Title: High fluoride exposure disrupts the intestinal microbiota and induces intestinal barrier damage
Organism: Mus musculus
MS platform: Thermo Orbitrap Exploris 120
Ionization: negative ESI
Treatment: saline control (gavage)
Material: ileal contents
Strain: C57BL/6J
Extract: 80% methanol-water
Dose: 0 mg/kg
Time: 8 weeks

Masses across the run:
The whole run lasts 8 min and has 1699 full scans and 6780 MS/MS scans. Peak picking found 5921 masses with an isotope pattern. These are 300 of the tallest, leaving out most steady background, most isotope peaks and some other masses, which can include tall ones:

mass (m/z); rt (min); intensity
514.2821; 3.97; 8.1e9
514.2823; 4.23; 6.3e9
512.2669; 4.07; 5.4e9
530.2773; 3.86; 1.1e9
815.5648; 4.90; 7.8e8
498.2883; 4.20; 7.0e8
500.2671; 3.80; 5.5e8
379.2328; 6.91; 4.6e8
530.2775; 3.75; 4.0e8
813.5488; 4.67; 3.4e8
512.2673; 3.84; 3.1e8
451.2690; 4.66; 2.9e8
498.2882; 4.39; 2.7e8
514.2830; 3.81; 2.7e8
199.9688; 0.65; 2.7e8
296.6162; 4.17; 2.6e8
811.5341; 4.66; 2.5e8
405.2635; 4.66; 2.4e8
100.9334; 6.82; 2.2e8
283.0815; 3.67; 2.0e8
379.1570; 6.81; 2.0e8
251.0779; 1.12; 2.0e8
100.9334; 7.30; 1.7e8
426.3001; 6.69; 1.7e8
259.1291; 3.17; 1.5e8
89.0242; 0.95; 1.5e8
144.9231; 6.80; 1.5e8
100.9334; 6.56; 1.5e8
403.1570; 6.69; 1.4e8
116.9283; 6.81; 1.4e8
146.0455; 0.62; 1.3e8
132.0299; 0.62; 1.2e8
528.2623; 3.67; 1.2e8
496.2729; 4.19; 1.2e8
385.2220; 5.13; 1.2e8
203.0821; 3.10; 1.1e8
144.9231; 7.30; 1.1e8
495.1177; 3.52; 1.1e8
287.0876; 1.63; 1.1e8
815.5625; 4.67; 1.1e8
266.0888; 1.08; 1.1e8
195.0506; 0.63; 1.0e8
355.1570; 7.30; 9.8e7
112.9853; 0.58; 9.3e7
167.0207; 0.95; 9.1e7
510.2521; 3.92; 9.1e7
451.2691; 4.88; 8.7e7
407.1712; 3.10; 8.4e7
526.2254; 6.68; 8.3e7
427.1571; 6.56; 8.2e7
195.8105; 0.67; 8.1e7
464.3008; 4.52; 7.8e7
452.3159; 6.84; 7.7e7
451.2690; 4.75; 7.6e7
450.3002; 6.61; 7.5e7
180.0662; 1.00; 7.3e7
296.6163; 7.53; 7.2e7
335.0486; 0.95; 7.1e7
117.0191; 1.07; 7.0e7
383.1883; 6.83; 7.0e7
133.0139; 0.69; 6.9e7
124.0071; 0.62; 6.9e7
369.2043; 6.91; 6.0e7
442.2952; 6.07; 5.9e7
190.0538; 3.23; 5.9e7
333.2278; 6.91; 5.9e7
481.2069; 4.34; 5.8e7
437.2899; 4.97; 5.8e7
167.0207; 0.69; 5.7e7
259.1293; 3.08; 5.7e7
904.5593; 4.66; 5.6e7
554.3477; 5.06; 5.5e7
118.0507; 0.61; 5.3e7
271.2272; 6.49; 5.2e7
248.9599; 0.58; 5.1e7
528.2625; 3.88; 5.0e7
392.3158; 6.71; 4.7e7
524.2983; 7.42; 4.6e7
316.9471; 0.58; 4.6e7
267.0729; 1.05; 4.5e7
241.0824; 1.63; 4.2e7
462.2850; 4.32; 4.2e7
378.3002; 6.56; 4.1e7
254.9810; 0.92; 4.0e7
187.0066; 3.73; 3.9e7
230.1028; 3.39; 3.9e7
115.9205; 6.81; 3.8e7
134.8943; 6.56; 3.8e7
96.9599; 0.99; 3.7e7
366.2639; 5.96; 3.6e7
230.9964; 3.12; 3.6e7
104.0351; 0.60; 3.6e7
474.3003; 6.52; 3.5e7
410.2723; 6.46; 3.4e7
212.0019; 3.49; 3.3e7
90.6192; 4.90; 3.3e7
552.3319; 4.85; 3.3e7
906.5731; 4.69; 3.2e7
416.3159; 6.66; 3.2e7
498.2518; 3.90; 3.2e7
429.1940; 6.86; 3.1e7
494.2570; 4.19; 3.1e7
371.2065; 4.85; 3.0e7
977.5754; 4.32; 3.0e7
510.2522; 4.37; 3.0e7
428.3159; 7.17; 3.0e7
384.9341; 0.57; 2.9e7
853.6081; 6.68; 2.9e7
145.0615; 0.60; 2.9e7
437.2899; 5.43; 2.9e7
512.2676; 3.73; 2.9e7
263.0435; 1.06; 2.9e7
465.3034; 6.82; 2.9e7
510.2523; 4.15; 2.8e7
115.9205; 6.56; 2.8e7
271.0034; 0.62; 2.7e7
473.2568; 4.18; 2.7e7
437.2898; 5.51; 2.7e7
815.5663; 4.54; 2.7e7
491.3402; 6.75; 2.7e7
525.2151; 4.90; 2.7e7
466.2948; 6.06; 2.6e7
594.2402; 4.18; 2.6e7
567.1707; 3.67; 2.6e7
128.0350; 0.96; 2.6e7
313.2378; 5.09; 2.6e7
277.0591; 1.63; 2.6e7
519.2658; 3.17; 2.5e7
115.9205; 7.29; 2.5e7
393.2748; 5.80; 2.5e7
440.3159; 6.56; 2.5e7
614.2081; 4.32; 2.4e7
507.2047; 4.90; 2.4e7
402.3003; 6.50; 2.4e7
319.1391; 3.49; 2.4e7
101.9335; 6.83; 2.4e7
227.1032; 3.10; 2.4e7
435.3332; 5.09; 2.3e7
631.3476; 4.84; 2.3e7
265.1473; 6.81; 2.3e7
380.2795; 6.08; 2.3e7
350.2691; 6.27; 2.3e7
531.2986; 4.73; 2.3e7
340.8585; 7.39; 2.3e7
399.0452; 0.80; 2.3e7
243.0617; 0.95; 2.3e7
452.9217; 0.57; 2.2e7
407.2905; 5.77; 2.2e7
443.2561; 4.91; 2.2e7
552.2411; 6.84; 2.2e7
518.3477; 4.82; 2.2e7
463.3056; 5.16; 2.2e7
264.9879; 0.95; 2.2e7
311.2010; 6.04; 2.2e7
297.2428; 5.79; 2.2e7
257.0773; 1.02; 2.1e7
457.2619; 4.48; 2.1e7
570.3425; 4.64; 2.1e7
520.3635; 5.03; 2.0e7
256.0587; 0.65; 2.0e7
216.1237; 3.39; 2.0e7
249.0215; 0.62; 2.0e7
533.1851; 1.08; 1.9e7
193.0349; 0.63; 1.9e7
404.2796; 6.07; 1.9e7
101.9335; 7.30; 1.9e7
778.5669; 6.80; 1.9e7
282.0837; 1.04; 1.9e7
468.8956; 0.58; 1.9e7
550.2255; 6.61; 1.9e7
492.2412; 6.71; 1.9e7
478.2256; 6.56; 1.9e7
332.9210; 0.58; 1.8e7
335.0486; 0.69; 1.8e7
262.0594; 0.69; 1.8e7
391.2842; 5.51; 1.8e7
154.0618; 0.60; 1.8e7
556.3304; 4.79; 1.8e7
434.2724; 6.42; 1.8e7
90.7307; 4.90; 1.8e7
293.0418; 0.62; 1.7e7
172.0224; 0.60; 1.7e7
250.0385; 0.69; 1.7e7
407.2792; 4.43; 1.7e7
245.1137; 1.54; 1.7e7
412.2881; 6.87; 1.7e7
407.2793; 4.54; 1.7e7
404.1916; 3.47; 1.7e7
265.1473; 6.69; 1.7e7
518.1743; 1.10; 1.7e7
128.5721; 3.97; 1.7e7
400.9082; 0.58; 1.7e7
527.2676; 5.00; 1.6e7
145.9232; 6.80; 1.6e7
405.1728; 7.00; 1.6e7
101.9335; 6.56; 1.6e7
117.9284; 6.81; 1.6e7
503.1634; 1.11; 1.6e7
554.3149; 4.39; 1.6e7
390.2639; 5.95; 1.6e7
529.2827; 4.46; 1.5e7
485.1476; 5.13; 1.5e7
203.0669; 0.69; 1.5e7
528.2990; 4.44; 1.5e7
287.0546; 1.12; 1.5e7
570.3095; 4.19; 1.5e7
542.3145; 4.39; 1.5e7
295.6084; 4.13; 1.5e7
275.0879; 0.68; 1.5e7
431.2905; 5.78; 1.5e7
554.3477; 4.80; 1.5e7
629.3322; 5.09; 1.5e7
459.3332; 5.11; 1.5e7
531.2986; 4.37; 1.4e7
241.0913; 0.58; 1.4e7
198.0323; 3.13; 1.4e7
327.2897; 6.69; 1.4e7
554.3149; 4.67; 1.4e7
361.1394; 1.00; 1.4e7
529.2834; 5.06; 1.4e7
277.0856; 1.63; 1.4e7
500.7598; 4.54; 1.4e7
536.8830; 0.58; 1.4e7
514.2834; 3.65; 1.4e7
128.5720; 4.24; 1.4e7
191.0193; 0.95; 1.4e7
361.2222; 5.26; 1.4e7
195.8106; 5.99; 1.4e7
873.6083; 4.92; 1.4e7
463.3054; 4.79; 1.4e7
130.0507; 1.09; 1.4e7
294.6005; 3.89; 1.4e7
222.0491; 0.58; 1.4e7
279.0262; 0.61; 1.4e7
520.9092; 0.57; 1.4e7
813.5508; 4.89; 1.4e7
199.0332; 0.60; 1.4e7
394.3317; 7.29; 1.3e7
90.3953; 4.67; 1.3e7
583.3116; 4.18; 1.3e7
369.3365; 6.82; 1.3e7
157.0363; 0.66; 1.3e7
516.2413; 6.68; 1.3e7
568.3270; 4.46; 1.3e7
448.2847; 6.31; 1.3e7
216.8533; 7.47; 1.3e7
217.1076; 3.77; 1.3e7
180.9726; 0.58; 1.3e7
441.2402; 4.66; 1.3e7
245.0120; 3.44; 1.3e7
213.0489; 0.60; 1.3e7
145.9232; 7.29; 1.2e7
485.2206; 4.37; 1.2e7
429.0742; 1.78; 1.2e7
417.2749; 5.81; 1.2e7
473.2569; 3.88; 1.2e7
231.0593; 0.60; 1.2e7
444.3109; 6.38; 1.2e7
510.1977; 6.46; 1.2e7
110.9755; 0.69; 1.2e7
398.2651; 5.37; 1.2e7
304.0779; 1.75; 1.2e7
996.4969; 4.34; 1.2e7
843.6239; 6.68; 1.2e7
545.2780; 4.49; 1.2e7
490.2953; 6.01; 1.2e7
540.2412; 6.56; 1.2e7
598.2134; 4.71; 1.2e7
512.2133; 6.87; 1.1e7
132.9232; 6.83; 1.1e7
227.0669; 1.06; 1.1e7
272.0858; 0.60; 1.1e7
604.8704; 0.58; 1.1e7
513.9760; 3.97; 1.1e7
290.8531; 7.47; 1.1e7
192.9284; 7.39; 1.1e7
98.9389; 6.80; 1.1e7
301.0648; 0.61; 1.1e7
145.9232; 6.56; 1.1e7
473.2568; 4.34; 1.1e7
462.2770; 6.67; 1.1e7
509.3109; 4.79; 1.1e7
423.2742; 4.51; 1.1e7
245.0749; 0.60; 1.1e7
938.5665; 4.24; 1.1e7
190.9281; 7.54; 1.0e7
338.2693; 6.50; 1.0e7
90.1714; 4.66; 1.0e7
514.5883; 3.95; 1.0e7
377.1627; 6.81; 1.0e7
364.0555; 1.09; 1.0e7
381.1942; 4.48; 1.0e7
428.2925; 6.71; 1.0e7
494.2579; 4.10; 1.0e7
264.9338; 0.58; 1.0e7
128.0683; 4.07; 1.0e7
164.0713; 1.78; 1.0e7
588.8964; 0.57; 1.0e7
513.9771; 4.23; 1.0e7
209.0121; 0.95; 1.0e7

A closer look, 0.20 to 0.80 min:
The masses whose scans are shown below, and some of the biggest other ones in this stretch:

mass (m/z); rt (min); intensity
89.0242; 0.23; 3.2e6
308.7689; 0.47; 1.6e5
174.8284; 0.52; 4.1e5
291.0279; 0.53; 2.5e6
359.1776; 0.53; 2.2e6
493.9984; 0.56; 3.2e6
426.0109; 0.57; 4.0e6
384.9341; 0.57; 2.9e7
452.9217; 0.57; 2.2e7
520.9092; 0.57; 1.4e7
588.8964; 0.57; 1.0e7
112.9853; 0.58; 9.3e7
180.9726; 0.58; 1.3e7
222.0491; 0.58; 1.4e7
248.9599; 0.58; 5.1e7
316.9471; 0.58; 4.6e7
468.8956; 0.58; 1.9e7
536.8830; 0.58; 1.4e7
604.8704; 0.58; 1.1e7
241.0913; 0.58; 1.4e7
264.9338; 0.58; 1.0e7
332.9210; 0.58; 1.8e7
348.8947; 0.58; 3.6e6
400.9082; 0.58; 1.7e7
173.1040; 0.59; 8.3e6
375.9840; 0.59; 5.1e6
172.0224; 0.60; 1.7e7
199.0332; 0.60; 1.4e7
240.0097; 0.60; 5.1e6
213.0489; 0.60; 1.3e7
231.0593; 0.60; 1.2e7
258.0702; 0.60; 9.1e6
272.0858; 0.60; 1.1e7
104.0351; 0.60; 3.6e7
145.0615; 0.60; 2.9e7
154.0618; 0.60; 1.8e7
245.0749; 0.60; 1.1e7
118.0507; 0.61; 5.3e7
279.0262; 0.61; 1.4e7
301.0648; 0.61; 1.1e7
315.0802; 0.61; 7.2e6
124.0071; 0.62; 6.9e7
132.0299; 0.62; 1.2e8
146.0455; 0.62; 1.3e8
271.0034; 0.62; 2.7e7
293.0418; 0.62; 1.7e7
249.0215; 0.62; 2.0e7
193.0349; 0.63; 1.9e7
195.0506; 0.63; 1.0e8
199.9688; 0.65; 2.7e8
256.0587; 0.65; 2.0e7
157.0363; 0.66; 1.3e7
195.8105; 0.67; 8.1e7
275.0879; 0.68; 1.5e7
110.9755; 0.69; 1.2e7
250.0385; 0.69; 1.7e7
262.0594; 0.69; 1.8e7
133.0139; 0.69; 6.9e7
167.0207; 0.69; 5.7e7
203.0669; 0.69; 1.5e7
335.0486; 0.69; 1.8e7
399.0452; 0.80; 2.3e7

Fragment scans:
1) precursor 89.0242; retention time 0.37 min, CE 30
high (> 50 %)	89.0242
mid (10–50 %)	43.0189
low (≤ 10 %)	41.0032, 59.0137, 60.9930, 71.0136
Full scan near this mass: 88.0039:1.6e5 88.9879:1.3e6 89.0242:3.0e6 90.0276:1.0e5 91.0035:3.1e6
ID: Ion formula C3H5O3-; adduct and structure open. Possibly formed in the source. Estimated probability 1.00.
Peak formulas, by exact mass: 41.0032 C2HO- (loss of CH4O2); 43.0189 C2H3O- (loss of CH2O2); 59.0137 C2H3O2- (loss of CH2O); 60.9930 CHO3- (loss of C2H4); 71.0136 C3H3O2- (loss of H2O); 89.0242 precursor

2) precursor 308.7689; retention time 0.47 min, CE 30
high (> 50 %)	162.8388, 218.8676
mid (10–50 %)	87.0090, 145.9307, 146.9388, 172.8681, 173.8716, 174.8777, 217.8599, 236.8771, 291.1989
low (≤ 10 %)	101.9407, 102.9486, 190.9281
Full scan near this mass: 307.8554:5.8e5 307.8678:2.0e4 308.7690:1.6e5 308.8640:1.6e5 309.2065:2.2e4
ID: Likely inorganic or metal-containing ion. Estimated probability 0.80. The spectrum may be mixed.

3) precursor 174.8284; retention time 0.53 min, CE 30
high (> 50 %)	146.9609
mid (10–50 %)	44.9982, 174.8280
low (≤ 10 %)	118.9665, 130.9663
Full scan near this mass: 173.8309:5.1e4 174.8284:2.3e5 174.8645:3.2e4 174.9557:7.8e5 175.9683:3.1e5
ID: Likely inorganic or metal-containing ion. Estimated probability 0.80. The spectrum may be mixed.

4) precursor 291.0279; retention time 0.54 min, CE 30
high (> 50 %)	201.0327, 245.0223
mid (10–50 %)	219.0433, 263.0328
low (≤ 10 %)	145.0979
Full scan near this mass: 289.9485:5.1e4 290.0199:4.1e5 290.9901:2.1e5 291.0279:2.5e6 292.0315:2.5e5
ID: Losses from the precursor: CO to 263.0328, CH2O2 to 245.0223.

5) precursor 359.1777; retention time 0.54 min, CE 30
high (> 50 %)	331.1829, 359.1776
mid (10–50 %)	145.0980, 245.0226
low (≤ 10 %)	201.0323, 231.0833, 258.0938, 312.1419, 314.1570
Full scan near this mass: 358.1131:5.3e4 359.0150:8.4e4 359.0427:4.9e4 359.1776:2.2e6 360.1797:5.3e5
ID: Losses from the precursor: CO to 331.1829, CH3NO to 314.1570.

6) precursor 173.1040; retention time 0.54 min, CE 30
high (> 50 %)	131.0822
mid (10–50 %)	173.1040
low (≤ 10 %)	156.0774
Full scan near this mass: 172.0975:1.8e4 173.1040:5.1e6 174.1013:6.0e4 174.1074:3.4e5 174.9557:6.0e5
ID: Best structure, with high confidence: Arginine, NC(N)=NCCCC(N)C(=O)O (C6H14N4O2, [M-H]-). Estimated probability 0.92. Likely class: Carboxylic acids and derivatives.
Chance of each structure for C6H14N4O2 [M-H]-: Arginine, NC(N)=NCCCC(N)C(=O)O (0.92); not listed (0.08)
Peak formulas, by exact mass: 131.0822 C5H11N2O2- (loss of CH2N2); 156.0774 C6H10N3O2- (loss of NH3); 173.1040 precursor

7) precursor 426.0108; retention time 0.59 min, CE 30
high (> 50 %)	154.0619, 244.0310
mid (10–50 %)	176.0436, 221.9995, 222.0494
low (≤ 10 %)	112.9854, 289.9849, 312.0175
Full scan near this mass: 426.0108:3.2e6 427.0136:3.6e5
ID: Unknown.

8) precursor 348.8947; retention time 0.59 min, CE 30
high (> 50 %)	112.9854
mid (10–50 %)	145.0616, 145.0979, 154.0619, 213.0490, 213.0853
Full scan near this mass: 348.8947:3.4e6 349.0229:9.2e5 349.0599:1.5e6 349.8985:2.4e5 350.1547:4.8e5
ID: Likely salt cluster ion: C5H3O8F3NaK2-. Estimated probability 0.83.

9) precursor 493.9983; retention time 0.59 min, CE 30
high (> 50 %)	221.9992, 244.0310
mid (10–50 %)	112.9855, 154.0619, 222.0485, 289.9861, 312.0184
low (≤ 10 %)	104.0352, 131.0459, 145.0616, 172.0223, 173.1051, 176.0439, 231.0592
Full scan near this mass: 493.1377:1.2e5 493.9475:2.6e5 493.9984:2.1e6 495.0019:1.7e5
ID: No confident match or formula.

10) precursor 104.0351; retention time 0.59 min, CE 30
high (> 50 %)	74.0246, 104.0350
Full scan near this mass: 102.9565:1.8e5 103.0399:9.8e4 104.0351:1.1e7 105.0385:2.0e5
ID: Best structure, with high confidence: SERINE, NC(CO)C(=O)O (C3H7NO3, [M-H]-). Estimated probability 0.91.
Chance of each structure for C3H7NO3 [M-H]-: SERINE, NC(CO)C(=O)O (0.91); not listed (0.09)
Peak formulas, by exact mass: 74.0246 C2H4NO2- glycinate; 104.0350 precursor

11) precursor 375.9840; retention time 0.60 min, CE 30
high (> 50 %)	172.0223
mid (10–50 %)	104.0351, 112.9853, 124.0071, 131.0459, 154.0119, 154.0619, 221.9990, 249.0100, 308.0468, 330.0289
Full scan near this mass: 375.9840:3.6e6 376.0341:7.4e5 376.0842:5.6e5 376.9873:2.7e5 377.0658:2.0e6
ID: No confident match or formula.

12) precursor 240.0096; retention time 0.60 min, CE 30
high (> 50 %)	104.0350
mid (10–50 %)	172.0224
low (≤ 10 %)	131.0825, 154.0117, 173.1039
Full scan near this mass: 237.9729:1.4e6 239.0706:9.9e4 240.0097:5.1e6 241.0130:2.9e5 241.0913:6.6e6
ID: Candidate ion formulas, none certain: C6H11NO5PS- 0.13.

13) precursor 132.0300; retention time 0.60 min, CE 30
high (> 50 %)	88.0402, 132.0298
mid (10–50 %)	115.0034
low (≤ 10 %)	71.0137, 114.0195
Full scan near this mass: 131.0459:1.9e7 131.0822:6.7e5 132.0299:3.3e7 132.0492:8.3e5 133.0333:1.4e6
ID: Ion formula C4H6NO4-; adduct and structure open. Estimated probability 1.00. Likely class: Carboxylic acids and derivatives.
Peak formulas, by exact mass: 71.0137 C3H3O2- (loss of CH3NO2); 88.0402 C3H6NO2- (loss of CO2); 114.0195 C4H4NO3- (loss of H2O); 115.0034 C4H3O4- (loss of NH3); 132.0298 precursor

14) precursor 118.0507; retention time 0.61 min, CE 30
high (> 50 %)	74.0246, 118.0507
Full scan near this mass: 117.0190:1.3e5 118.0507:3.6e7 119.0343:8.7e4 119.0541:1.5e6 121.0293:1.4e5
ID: Best structure, with high confidence: threonine, CC(O)C(N)C(=O)O (C4H9NO3, [M-H]-). Estimated probability 0.91. Likely class: Carboxylic acids and derivatives.
Chance of each structure for C4H9NO3 [M-H]-: threonine, CC(O)C(N)C(=O)O (0.91); not listed (0.09)
Peak formulas, by exact mass: 74.0246 C2H4NO2- glycinate; 118.0507 precursor

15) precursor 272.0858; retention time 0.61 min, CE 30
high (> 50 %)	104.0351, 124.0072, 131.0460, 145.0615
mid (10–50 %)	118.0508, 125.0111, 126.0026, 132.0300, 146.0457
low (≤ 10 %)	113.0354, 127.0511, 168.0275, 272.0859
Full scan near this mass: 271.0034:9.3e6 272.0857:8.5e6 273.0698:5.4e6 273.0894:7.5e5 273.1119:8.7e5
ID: Unassigned.

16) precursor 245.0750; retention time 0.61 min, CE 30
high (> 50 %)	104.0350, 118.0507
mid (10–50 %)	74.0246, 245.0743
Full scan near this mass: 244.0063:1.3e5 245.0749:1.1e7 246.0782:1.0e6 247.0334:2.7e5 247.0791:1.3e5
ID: No annotation.

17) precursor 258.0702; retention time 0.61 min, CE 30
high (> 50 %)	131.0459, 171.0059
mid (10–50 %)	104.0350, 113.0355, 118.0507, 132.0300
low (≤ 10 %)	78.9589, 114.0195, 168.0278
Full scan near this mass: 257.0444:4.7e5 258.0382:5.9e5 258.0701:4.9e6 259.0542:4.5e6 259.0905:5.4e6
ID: Unknown.

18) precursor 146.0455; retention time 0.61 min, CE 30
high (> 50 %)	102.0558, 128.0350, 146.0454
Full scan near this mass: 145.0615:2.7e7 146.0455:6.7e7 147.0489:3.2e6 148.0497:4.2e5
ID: Best structure, with high confidence: glutamic acid, NC(CCC(=O)O)C(=O)O (C5H9NO4, [M-H]-). Estimated probability 0.96. Likely class: Carboxylic acids and derivatives.
Chance of each structure for C5H9NO4 [M-H]-: glutamic acid, NC(CCC(=O)O)C(=O)O (0.96); not listed (0.04)
Peak formulas, by exact mass: 102.0558 C4H8NO2- (loss of CO2); 128.0350 C5H6NO3- (loss of H2O); 146.0454 precursor

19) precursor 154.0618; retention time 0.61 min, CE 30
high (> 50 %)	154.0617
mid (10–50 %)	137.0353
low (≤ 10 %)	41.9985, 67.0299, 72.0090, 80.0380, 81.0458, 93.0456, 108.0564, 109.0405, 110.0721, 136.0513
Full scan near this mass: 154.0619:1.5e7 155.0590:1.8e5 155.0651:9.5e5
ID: [M-H]- of histidine (C6H9N3O2); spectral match. NC(Cc1cnc[nH]1)C(=O)O.
Peak formulas, by exact mass: 41.9985 CNO-; 67.0299 C3H3N2- (loss of C3H5NO2); 72.0090 C2H2NO2- (loss of C4H6N2); 81.0458 C4H5N2- (*Cc1cnc[nH]1); 93.0456 C5H5N2- (loss of CH3NO2); 108.0564 C5H6N3- (loss of CH2O2); 109.0405 C5H5N2O- (loss of CH3NO); 110.0721 C5H8N3- (loss of CO2); 136.0513 C6H6N3O- (loss of H2O); 137.0353 C6H5N2O2- (loss of NH3); 154.0617 precursor

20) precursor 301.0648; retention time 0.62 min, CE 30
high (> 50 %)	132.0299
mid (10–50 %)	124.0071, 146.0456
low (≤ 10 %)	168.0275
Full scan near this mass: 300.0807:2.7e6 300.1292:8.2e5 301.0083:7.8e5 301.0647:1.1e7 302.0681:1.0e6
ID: C9H14N2NaO8-; most likely C8H14N2O6 as [M-H+HCOONa]-. No structure assigned. Another ion of the same compound would help confirm this. Estimated probability 0.92.
Peak formulas, by exact mass: 132.0299 C4H6NO4-; 146.0456 C5H8NO4-; 168.0275 C5H7NNaO4-

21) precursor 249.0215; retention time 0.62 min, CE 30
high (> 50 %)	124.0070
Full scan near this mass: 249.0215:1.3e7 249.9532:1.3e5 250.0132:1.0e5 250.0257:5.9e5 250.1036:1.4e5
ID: Ion formula C4H13N2O6S2-; adduct and structure open. Estimated probability 0.98. Likely class: Organic sulfonic acids and derivatives. Another ion of the same compound would help confirm this.
Peak formulas, by exact mass: 124.0070 C2H6NO3S-

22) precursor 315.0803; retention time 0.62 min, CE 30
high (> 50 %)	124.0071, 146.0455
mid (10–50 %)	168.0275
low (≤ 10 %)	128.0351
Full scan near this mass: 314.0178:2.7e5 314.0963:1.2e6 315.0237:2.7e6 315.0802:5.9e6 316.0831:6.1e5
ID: Appears at about the same time as scan 18, and the two masses fit one molecule, C5H9NO4, as [M-H]- there and [2M+Na-2H]- here. So this ion is probably C10H16N2NaO8-.
Peak formulas, by exact mass: 128.0351 C5H6NO3-; 146.0455 C5H8NO4-; 168.0275 C5H7NNaO4-

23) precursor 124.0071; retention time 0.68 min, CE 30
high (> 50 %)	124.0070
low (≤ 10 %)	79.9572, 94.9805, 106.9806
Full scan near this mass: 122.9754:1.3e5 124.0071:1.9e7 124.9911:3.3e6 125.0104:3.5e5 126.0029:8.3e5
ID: Best structure, with high confidence: Taurine, NCCS(=O)(=O)O (C2H7NO3S, [M-H]-). Estimated probability 0.97. Likely class: Organic sulfonic acids and derivatives.
Chance of each structure for C2H7NO3S [M-H]-: Taurine, NCCS(=O)(=O)O (0.97); not listed (0.03)
Peak formulas, by exact mass: 94.9805 CH3O3S- (loss of CH3N); 106.9806 C2H3O3S- (loss of NH3); 124.0070 precursor

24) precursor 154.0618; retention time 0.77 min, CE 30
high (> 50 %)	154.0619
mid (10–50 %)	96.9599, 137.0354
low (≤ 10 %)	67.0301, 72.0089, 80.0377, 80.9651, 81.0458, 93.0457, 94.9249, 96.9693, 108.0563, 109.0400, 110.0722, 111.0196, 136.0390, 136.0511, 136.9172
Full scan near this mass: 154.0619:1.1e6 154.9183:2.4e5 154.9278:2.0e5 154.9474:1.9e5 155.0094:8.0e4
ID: Ion formula C6H8N3O2-; adduct and structure open. Estimated probability 1.00. Likely class: Carboxylic acids and derivatives.
Peak formulas, by exact mass: 67.0301 C3H3N2- (loss of C3H5NO2); 72.0089 C2H2NO2- (loss of C4H6N2); 81.0458 C4H5N2- (loss of C2H3NO2); 93.0457 C5H5N2- (loss of CH3NO2); 108.0563 C5H6N3- (loss of CH2O2); 109.0400 C5H5N2O- (loss of CH3NO); 110.0722 C5H8N3- (loss of CO2); 111.0196 C4H3N2O2- (loss of C2H5N); 136.0511 C6H6N3O- (loss of H2O); 137.0354 C6H5N2O2- (loss of NH3); 154.0619 precursor

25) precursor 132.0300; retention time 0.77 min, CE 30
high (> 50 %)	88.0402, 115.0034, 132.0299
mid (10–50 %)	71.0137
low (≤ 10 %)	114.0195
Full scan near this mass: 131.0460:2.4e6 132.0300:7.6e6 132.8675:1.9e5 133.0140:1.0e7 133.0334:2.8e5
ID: Ion formula C4H6NO4-; adduct and structure open. Estimated probability 1.00. Likely class: Carboxylic acids and derivatives.
Peak formulas, by exact mass: 71.0137 C3H3O2- (loss of CH3NO2); 88.0402 C3H6NO2- (loss of CO2); 114.0195 C4H4NO3- (loss of H2O); 115.0034 C4H3O4- (loss of NH3); 132.0299 precursor

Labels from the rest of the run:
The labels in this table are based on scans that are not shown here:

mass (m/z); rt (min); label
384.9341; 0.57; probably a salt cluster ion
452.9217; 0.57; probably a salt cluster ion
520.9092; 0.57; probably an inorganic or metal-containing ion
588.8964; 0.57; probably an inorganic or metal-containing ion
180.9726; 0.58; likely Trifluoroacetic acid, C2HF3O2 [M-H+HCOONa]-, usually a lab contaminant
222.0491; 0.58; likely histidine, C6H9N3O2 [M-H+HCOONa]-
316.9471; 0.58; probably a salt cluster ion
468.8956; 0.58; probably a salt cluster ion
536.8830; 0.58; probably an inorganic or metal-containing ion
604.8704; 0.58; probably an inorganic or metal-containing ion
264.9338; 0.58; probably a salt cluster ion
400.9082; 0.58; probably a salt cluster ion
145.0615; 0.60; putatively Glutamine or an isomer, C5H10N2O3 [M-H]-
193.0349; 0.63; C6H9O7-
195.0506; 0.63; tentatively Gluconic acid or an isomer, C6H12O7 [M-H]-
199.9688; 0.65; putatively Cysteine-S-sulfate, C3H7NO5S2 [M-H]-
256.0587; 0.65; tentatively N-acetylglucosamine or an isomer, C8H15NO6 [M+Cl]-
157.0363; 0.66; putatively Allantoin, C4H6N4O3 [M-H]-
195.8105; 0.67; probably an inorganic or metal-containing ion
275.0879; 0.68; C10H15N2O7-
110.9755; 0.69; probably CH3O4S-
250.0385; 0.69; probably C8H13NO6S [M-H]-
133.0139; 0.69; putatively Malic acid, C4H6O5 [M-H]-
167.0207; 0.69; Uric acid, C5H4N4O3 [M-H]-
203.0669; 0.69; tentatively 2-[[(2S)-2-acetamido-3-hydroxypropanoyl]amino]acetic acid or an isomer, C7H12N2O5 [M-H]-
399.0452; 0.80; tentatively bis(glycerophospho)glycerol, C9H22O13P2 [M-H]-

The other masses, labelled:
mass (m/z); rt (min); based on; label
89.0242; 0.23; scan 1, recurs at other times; C3H5O3- (perhaps background, or a peak's tail)
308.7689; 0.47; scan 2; probably an inorganic or metal-containing ion
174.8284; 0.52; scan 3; probably an inorganic or metal-containing ion
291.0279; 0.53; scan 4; unlabelled
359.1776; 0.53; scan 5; unlabelled
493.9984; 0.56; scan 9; unlabelled
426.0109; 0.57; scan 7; unlabelled
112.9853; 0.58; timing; probably [M-H]- of the molecule that gives 180.9726 (likely Trifluoroacetic acid), usually a lab contaminant
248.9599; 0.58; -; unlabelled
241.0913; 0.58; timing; probably [M-H+HCOONa]- of the molecule that gives 173.1040 (Arginine)
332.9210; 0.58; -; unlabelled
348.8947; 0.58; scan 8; probably a salt cluster ion
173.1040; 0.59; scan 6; Arginine, C6H14N4O2 [M-H]-
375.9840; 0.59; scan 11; unlabelled
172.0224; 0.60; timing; probably [M-H+HCOONa]- of the molecule that gives 104.0351 (SERINE)
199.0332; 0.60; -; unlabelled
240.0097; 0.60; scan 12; unlabelled
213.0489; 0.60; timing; probably [M-H+HCOONa]- of the molecule that gives 145.0615 (putatively Glutamine or an isomer)
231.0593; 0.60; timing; probably [2M+Na-2H]- of the molecule that gives 104.0351 (SERINE)
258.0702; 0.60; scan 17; unlabelled
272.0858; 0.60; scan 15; unlabelled
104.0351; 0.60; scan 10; SERINE, C3H7NO3 [M-H]-
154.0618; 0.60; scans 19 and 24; putatively histidine, C6H9N3O2 [M-H]-
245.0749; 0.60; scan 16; unlabelled
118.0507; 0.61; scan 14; threonine, C4H9NO3 [M-H]-
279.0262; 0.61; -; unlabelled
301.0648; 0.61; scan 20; probably C8H14N2O6 [M-H+HCOONa]-
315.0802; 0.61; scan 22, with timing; probably [2M+Na-2H]- of the molecule that gives 146.0455 (glutamic acid)
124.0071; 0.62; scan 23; Taurine, C2H7NO3S [M-H]-
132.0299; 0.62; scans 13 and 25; C4H6NO4-
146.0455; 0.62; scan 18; glutamic acid, C5H9NO4 [M-H]-
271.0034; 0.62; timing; probably [2M+Na-2H]- of the molecule that gives 124.0071 (Taurine)
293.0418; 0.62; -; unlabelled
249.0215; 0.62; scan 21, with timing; probably [2M-H]- of the molecule that gives 124.0071 (Taurine)
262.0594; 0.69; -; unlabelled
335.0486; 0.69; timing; probably [2M-H]- of the molecule that gives 167.0207 (Uric acid)

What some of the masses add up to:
- At 0.58 min, 2 masses probably come from one molecule, likely Trifluoroacetic acid (C2HF3O2), usually a lab contaminant: 180.9726 [M-H+HCOONa]- and 112.9853 [M-H]-.
- At 0.59 min, 2 masses probably come from one molecule, Arginine (C6H14N4O2): 173.1040 [M-H]- and 241.0913 [M-H+HCOONa]-.
- At 0.60 min, 3 masses probably come from one molecule, SERINE (C3H7NO3): 104.0351 [M-H]-, 172.0224 [M-H+HCOONa]- and 231.0593 [2M+Na-2H]-.
- At 0.60 min, 2 masses probably come from one molecule, putatively Glutamine or an isomer (C5H10N2O3): 145.0615 [M-H]- and 213.0489 [M-H+HCOONa]-.
- At 0.62 min, 2 masses probably come from one molecule, glutamic acid (C5H9NO4): 146.0455 [M-H]- and 315.0802 [2M+Na-2H]-.
- At 0.62 min, 3 masses probably come from one molecule, Taurine (C2H7NO3S): 124.0071 [M-H]-, 249.0215 [2M-H]- and 271.0034 [2M+Na-2H]-.
- At 0.69 min, 2 masses probably come from one molecule, Uric acid (C5H4N4O3): 167.0207 [M-H]- and 335.0486 [2M-H]-.